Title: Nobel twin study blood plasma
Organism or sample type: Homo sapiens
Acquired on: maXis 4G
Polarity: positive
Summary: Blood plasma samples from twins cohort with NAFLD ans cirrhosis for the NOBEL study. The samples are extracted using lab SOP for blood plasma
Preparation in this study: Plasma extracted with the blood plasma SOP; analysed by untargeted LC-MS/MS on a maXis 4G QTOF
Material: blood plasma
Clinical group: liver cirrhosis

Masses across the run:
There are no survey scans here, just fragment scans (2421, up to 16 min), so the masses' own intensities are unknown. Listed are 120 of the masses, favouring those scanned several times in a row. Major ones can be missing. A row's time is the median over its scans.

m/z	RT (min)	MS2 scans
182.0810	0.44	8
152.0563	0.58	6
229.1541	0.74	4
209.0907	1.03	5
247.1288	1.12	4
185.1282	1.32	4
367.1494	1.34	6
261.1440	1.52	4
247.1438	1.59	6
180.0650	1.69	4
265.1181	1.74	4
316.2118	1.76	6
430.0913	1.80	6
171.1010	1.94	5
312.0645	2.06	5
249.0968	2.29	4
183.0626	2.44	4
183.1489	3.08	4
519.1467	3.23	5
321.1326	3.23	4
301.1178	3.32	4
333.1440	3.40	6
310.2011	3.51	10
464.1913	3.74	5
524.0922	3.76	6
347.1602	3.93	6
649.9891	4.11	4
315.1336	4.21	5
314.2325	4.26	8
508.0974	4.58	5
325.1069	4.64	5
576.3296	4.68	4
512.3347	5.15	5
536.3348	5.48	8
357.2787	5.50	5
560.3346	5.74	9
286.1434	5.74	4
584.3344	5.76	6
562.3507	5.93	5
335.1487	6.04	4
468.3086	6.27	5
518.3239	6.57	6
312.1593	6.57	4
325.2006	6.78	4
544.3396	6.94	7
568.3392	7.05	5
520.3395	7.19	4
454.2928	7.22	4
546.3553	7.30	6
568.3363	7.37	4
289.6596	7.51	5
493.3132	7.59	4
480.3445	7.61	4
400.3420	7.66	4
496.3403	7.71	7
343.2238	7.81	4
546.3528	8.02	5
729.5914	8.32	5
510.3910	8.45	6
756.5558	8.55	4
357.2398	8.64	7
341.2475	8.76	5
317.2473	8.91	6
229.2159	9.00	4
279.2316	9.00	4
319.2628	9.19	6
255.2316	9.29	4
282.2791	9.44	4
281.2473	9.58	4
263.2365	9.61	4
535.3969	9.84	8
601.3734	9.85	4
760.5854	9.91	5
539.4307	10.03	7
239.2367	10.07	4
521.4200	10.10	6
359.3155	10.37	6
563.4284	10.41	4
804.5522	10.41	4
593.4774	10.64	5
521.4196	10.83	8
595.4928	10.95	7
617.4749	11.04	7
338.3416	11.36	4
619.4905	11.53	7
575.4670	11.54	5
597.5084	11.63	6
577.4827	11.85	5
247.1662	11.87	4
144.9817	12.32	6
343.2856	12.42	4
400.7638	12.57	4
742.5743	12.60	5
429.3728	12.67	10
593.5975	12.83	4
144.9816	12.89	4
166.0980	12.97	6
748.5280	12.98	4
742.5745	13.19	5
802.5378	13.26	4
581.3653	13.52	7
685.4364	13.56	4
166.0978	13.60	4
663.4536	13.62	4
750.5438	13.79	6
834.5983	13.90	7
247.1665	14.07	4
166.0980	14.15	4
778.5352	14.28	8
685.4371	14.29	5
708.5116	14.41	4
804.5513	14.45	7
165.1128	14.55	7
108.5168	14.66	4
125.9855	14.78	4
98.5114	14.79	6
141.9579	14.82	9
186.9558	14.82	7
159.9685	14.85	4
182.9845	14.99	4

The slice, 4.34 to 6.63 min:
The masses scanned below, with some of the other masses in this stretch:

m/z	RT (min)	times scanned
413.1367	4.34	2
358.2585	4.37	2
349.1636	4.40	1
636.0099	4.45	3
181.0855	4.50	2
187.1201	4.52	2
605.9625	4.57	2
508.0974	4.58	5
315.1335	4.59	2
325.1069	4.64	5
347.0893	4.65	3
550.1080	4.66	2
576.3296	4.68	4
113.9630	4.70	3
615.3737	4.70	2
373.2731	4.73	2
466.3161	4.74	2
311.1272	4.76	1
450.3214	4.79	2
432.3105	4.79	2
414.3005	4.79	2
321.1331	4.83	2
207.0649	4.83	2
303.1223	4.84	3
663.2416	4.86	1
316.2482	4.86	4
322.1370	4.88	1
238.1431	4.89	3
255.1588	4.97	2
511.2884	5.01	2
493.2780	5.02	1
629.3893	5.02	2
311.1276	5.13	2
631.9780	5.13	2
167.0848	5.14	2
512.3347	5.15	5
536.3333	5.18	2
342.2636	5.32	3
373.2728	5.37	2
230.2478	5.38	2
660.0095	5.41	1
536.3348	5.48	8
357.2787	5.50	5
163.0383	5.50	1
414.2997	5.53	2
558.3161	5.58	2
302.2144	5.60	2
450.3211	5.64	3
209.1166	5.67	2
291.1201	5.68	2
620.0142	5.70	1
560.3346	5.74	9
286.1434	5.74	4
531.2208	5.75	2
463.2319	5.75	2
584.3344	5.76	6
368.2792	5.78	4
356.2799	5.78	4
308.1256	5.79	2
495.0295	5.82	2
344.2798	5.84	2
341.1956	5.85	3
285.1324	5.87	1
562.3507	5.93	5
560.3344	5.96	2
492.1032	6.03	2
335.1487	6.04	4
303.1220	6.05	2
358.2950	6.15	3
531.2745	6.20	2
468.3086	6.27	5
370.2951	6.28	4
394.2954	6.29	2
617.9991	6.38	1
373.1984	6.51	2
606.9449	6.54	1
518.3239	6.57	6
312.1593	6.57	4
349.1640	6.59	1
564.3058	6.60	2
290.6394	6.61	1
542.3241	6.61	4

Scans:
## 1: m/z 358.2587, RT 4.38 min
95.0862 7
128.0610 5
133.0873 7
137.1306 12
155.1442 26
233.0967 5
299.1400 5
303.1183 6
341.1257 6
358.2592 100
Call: Best ion formula, uncertain: C19H36NO5+. A better scan would help confirm this.

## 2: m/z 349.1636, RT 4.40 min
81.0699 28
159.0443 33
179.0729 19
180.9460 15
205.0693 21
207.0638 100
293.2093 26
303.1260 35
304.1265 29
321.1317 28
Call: Likely formula C19H24O6 ([M+H]+, ion C19H25O6+).

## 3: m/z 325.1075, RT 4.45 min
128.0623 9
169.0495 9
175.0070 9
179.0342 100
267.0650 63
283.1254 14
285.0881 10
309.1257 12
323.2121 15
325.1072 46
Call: The ion is C19H17O5+. A better scan would help confirm this.

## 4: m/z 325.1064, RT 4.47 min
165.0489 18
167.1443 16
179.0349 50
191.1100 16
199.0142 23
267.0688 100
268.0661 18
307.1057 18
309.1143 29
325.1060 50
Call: Best ion formula, uncertain: C19H17O5+. Much of the strong signal is not assigned to this ion.

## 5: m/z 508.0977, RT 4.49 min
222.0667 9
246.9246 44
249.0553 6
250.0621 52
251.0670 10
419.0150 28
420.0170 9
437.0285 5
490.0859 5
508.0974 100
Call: No confident formula. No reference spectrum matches.

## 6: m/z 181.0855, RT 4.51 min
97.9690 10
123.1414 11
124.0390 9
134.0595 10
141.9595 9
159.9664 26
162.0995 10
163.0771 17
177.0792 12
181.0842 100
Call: Best ion formula, uncertain: C10H13O3+.

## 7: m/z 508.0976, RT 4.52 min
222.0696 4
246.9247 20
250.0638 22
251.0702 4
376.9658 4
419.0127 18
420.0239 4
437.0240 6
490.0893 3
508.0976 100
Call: No confident formula. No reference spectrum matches.

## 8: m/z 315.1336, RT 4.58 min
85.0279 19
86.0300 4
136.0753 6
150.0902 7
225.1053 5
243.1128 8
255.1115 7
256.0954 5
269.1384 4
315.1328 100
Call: Likely formula C17H18N2O4 ([M+H]+, ion C17H19N2O4+). Estimated probability 0.72.
Peaks: 85.0279: C4H5O2+; 136.0753: C8H10NO+ loss of C9H9NO3; 150.0902: C9H12NO+ loss of C8H7NO3; 255.1115: C15H15N2O2+ loss of C2H4O2; 256.0954: C15H14NO3+ loss of C2H5NO; 315.1328: C17H19N2O4+ (precursor)

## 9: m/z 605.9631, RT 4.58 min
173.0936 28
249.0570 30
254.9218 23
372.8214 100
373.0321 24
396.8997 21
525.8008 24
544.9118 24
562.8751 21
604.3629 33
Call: No confident formula. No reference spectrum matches.

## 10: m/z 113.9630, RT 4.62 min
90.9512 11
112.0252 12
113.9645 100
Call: Reads as iron adduct ion (FeC2H4NO+). A better scan would help confirm this. Estimated probability 0.94.

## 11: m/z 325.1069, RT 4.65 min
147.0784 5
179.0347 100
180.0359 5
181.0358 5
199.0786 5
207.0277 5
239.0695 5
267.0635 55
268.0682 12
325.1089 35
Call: The ion is C19H17O5+. A better scan would help confirm this.

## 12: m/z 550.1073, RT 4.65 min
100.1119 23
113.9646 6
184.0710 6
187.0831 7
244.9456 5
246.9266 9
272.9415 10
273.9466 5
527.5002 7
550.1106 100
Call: Small ions: 100.1119 C6H14N+. No confident formula. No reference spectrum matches.

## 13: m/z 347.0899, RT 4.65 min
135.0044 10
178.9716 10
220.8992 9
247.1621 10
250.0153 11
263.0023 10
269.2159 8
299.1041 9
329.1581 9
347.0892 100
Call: Best ion formula, uncertain: C19H16NaO5+. Another ion of the same compound would help confirm this.

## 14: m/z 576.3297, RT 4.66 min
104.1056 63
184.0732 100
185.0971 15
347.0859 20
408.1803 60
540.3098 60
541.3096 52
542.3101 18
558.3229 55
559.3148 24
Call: Best ion formula, uncertain: C28H51NO9P+.

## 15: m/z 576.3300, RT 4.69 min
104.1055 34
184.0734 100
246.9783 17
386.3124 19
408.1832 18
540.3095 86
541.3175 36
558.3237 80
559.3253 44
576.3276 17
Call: The ion is C28H51NO9P+. A better scan would help confirm this.

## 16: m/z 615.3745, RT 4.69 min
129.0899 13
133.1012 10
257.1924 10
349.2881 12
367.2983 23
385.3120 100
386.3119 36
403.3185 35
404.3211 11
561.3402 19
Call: The ion is C32H55O11+. A better scan would help confirm this.

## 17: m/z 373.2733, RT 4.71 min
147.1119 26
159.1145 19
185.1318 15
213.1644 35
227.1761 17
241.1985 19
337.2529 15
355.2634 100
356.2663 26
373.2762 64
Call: Small ions: 147.1119 C6H15N2O2+. No confident formula. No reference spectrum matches.

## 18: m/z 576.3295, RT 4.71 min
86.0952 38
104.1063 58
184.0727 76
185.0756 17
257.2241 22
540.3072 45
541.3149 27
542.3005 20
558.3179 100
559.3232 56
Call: Best ion formula, uncertain: C28H51NO9P+. Estimated probability 0.59.
Peaks: 86.0952: C5H12N+; 104.1063: C5H14NO+; 184.0727: C5H15NO4P+; 540.3072: C28H47NO7P+ loss of 2 H2O; 541.3149: C28H48NO7P+•; 558.3179: C28H49NO8P+ loss of H2O; 559.3232: C28H50NO8P+•

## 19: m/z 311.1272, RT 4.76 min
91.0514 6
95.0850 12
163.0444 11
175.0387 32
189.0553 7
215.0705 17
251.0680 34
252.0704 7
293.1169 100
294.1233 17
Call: Tentatively S,R-Warfarin alcohol, CC(O)CC(c1ccccc1)c1c(O)c2ccccc2oc1=O (C19H18O4, [M+H]+). Estimated probability 0.66. Class: Coumarins and derivatives.
Ranked candidates for C19H18O4 [M+H]+: S,R-Warfarin alcohol, CC(O)CC(c1ccccc1)c1c(O)c2ccccc2oc1=O: 0.66; none of these: 0.34
Peaks: 95.0850: C7H11+; 175.0387: C10H7O3+ loss of C9H12O; 293.1169: C19H17O3+ loss of H2O

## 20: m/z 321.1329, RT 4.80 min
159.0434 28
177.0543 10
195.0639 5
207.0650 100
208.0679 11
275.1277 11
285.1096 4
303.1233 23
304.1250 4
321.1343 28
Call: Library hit: mycophenolic acid; C17H20O6; [M+H]+; COc1c(C)c2c(c(O)c1CC=C(C)CCC(=O)O)C(=O)OC2. Compound class: Organoheterocyclic compounds > Isocoumarans.
Peaks: 159.0434: C10H7O2+ loss of C7H14O4; 177.0543: C10H9O3+ loss of C7H12O3; 195.0639: C10H11O4+ from *c1c(O)c2c(c(C)c1OC)COC2=O; 207.0650: C11H11O4+ from *Cc1c(O)c2c(c(C)c1OC)COC2=O; 275.1277: C16H19O4+ loss of CH2O2; 321.1343: C17H21O6+ (precursor)

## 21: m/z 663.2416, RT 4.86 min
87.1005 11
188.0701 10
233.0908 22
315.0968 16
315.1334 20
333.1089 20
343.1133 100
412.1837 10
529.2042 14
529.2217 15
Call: Appears at about the same time as scan 20, and together they fit one molecule, C17H20O6, as [M+H]+ there and [2M+Na]+ here. [2M+Na]+ of C17H20O6, probably mycophenolic acid, COc1c(C)c2c(c(O)c1CC=C(C)CCC(=O)O)C(=O)OC2. Estimated probability 0.71. Class: Isocoumarans. Another ion of the same compound would help confirm this.
Peaks: 315.0968: C19H16NaO3+; 315.1334: C20H20NaO2+; 333.1089: C19H18NaO4+; 343.1133: C17H20NaO6+; 412.1837: C22H29NaO6+•

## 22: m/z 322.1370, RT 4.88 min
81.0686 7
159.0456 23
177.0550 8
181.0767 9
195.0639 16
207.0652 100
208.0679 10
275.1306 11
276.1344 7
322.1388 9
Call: [M+H]+ of C17H20O6; a weak lead is mycophenolic acid, COc1c(C)c2c(c(O)c1CC=C(C)CCC(=O)O)C(=O)OC2 or something close to it. What was isolated is the M+1 isotope of that ion. Estimated probability 0.53.

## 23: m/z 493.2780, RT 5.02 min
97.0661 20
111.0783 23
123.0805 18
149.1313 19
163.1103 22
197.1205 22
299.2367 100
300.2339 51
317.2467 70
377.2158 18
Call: Best ion formula, uncertain: C27H41O8+. Much of the strong signal is not assigned to this ion.

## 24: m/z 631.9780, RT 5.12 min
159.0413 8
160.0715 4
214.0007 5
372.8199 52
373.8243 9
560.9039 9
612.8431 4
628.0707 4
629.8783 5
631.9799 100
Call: No confident formula. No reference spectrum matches.

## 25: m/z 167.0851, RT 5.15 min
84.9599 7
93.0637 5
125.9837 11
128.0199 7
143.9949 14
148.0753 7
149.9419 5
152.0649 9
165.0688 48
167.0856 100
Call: Best ion formula, uncertain: C13H11+.

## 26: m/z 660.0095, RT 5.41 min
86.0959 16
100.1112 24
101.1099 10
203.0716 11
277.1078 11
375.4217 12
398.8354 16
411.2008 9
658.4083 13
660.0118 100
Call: Small ions: 100.1112 C6H14N+, 86.0959 C5H12N+. Commonly read as 86.0959 (leucine or isoleucine immonium), though other structures fit. No confident formula. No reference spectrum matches.

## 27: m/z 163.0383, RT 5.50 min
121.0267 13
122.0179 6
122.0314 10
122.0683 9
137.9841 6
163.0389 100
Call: Best ion formula, uncertain: C9H7O3+. A better scan would help confirm this.

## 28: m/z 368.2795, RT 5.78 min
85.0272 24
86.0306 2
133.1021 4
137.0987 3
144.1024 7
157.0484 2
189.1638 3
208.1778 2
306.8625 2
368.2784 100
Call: The ion is C21H38NO4+. Estimated probability 0.98.
Peaks: 85.0272: C4H5O2+; 157.0484: C7H9O4+; 189.1638: C14H21+ loss of C7H17NO4; 368.2784: C21H38NO4+ (precursor)

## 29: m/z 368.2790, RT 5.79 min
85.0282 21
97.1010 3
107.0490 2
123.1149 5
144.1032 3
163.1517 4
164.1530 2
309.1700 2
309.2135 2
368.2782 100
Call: The ion is C21H38NO4+. Estimated probability 0.96. Class: Fatty Acyls.
Peaks: 85.0282: C4H5O2+; 97.1010: C7H13+; 107.0490: C7H7O+; 368.2782: C21H38NO4+ (precursor)

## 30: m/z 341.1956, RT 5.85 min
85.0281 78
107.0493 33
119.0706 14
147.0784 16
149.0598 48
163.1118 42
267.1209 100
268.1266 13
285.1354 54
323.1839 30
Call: Likely formula C18H28O6 ([M+H]+, ion C18H29O6+). Estimated probability 0.95. Class: Benzene and substituted derivatives.
Ranked candidates for C18H28O6 [M+H]+: CC(C)(C)c1cc(CCC(=O)OCC(CO)(CO)CO)ccc1O (in silico): 0.22; none of these: 0.78
Peaks: 85.0281: C4H5O2+; 107.0493: C7H7O+; 119.0706: C5H11O3+; 149.0598: C9H9O2+ loss of C9H20O4; 163.1118: C11H15O+ loss of C7H14O5; 267.1209: C14H19O5+ loss of C4H10O; 323.1839: C18H27O5+ loss of H2O

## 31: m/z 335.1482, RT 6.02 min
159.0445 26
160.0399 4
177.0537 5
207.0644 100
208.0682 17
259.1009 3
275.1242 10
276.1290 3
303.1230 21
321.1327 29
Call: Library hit: O1Cc2c(C)c(OC)c(CC=C(C)CCC(=O)OC)c(O)c2C1=O; C18H22O6; [M+H]+.
Peaks: 177.0537: C10H9O3+ loss of C8H14O3; 207.0644: C11H11O4+ from *Cc1c(O)c2c(c(C)c1OC)COC2=O; 321.1327: C17H21O6+ loss of CH2

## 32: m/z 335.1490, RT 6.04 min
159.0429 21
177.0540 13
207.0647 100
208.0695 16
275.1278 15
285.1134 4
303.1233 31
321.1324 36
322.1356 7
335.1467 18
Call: Level 2: C18H22O6 | [M+H]+ | COC(=O)CCC(C)=CCc1c(O)c2c(c(C)c1OC)COC2=O.
Peaks: 159.0429: C10H7O2+ loss of C8H16O4; 177.0540: C10H9O3+ loss of C8H14O3; 207.0647: C11H11O4+ from *Cc1c(O)c2c(c(C)c1OC)COC2=O; 321.1324: C17H21O6+ loss of CH2; 335.1467: C18H23O6+ (precursor)

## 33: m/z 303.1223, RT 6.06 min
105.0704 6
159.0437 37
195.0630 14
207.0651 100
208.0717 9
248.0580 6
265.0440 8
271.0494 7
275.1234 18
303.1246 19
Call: The ion is C17H19O5+. Estimated probability 1.00. Class: Isocoumarans.
Peaks: 105.0704: C8H9+ loss of C9H10O5; 159.0437: C10H7O2+ loss of C7H12O3; 207.0651: C11H11O4+ loss of C6H8O; 303.1246: C17H19O5+ (precursor)

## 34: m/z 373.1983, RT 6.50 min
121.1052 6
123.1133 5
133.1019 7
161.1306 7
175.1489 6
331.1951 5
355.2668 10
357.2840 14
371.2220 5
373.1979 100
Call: Best ion formula, uncertain: C20H30NaO5+.

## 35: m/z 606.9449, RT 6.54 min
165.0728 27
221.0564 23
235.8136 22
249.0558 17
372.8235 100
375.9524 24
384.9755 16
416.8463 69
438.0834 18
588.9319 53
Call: Mass differences fit H2O to 588.9319. No confident formula. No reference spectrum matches.

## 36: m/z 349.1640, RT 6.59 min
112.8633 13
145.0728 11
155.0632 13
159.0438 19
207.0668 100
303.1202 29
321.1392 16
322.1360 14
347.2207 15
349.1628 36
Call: Likely formula C19H24O6 ([M+H]+, ion C19H25O6+).

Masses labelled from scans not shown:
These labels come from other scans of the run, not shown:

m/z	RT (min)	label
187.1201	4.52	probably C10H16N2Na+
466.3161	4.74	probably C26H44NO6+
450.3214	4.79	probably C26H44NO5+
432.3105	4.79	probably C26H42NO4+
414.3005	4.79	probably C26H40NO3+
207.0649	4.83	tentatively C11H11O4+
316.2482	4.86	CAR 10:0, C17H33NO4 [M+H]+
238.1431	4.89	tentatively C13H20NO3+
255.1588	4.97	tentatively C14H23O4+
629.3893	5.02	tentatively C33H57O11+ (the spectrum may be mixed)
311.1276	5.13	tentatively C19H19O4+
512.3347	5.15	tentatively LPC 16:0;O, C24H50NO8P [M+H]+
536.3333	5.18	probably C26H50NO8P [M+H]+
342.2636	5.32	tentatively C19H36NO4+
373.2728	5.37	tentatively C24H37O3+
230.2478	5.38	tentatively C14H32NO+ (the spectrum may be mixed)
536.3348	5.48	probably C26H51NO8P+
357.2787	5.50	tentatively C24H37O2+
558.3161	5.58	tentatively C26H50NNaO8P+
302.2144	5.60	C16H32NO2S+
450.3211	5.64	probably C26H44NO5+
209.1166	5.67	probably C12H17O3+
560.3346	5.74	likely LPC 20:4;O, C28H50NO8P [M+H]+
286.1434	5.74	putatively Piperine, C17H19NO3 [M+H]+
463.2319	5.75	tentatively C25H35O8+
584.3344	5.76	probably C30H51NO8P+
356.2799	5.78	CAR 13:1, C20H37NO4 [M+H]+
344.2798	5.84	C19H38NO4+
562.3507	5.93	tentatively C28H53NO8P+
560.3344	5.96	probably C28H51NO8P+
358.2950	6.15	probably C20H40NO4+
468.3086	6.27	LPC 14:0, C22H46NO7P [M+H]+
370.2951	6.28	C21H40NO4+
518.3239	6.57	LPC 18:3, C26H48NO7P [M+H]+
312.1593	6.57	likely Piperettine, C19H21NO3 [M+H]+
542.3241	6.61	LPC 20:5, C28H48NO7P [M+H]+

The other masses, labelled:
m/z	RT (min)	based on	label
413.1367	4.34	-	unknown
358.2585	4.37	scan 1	tentatively C19H36NO5+
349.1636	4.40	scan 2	probably C19H24O6 [M+H]+
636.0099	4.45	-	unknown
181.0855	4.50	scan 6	tentatively C10H13O3+
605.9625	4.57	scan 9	unknown
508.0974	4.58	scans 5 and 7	unknown
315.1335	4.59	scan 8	probably C17H18N2O4 [M+H]+
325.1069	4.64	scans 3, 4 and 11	probably C19H17O5+
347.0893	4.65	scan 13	tentatively C19H16NaO5+
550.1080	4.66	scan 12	unknown
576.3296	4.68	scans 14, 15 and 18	tentatively C28H51NO9P+
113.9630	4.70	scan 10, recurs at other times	probably an iron adduct ion (perhaps background, or a peak's tail)
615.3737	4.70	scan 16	probably C32H55O11+
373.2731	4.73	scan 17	unknown
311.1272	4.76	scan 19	tentatively S,R-Warfarin alcohol, C19H18O4 [M+H]+
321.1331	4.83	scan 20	putatively mycophenolic acid, C17H20O6 [M+H]+
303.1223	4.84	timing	probably [M+H-H2O]+ of the molecule that gives 321.1331 (putatively mycophenolic acid)
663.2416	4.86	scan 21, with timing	probably [2M+Na]+ of the molecule that gives 321.1331 (putatively mycophenolic acid)
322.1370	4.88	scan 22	perhaps an isotope peak of C17H21O6+
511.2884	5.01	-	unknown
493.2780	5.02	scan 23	tentatively C27H41O8+ (the spectrum may be mixed)
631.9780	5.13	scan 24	unknown
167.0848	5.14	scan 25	tentatively C13H11+
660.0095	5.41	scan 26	unknown
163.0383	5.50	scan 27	tentatively C9H7O3+
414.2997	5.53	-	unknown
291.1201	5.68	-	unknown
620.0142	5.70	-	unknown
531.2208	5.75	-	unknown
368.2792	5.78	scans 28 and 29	C21H38NO4+
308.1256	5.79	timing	probably [M+Na]+ of the molecule that gives 286.1434 (putatively Piperine)
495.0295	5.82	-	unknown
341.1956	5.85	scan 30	probably C18H28O6 [M+H]+
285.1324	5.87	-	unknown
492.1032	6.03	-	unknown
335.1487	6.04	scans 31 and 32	putatively COC(=O)CCC(C)=CCc1c(O)c2c(c(C)c1OC)COC2=O, C18H22O6 [M+H]+
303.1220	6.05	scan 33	C17H19O5+
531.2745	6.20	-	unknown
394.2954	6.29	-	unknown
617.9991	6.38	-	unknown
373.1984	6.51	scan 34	tentatively C20H30NaO5+
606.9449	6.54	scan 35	unknown
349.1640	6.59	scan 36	probably C19H24O6 [M+H]+
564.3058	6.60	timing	probably [M+Na]+ of the molecule that gives 542.3241 (LPC 20:5)
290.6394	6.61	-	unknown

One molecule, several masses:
- At 4.83 min, 3 masses probably come from one molecule, putatively mycophenolic acid (C17H20O6): 321.1331 [M+H]+, 303.1223 [M+H-H2O]+ and 663.2416 [2M+Na]+.
- At 5.74 min, 2 masses probably come from one molecule, putatively Piperine (C17H19NO3): 286.1434 [M+H]+ and 308.1256 [M+Na]+.
- At 6.61 min, 2 masses probably come from one molecule, LPC 20:5 (C28H48NO7P): 542.3241 [M+H]+ and 564.3058 [M+Na]+.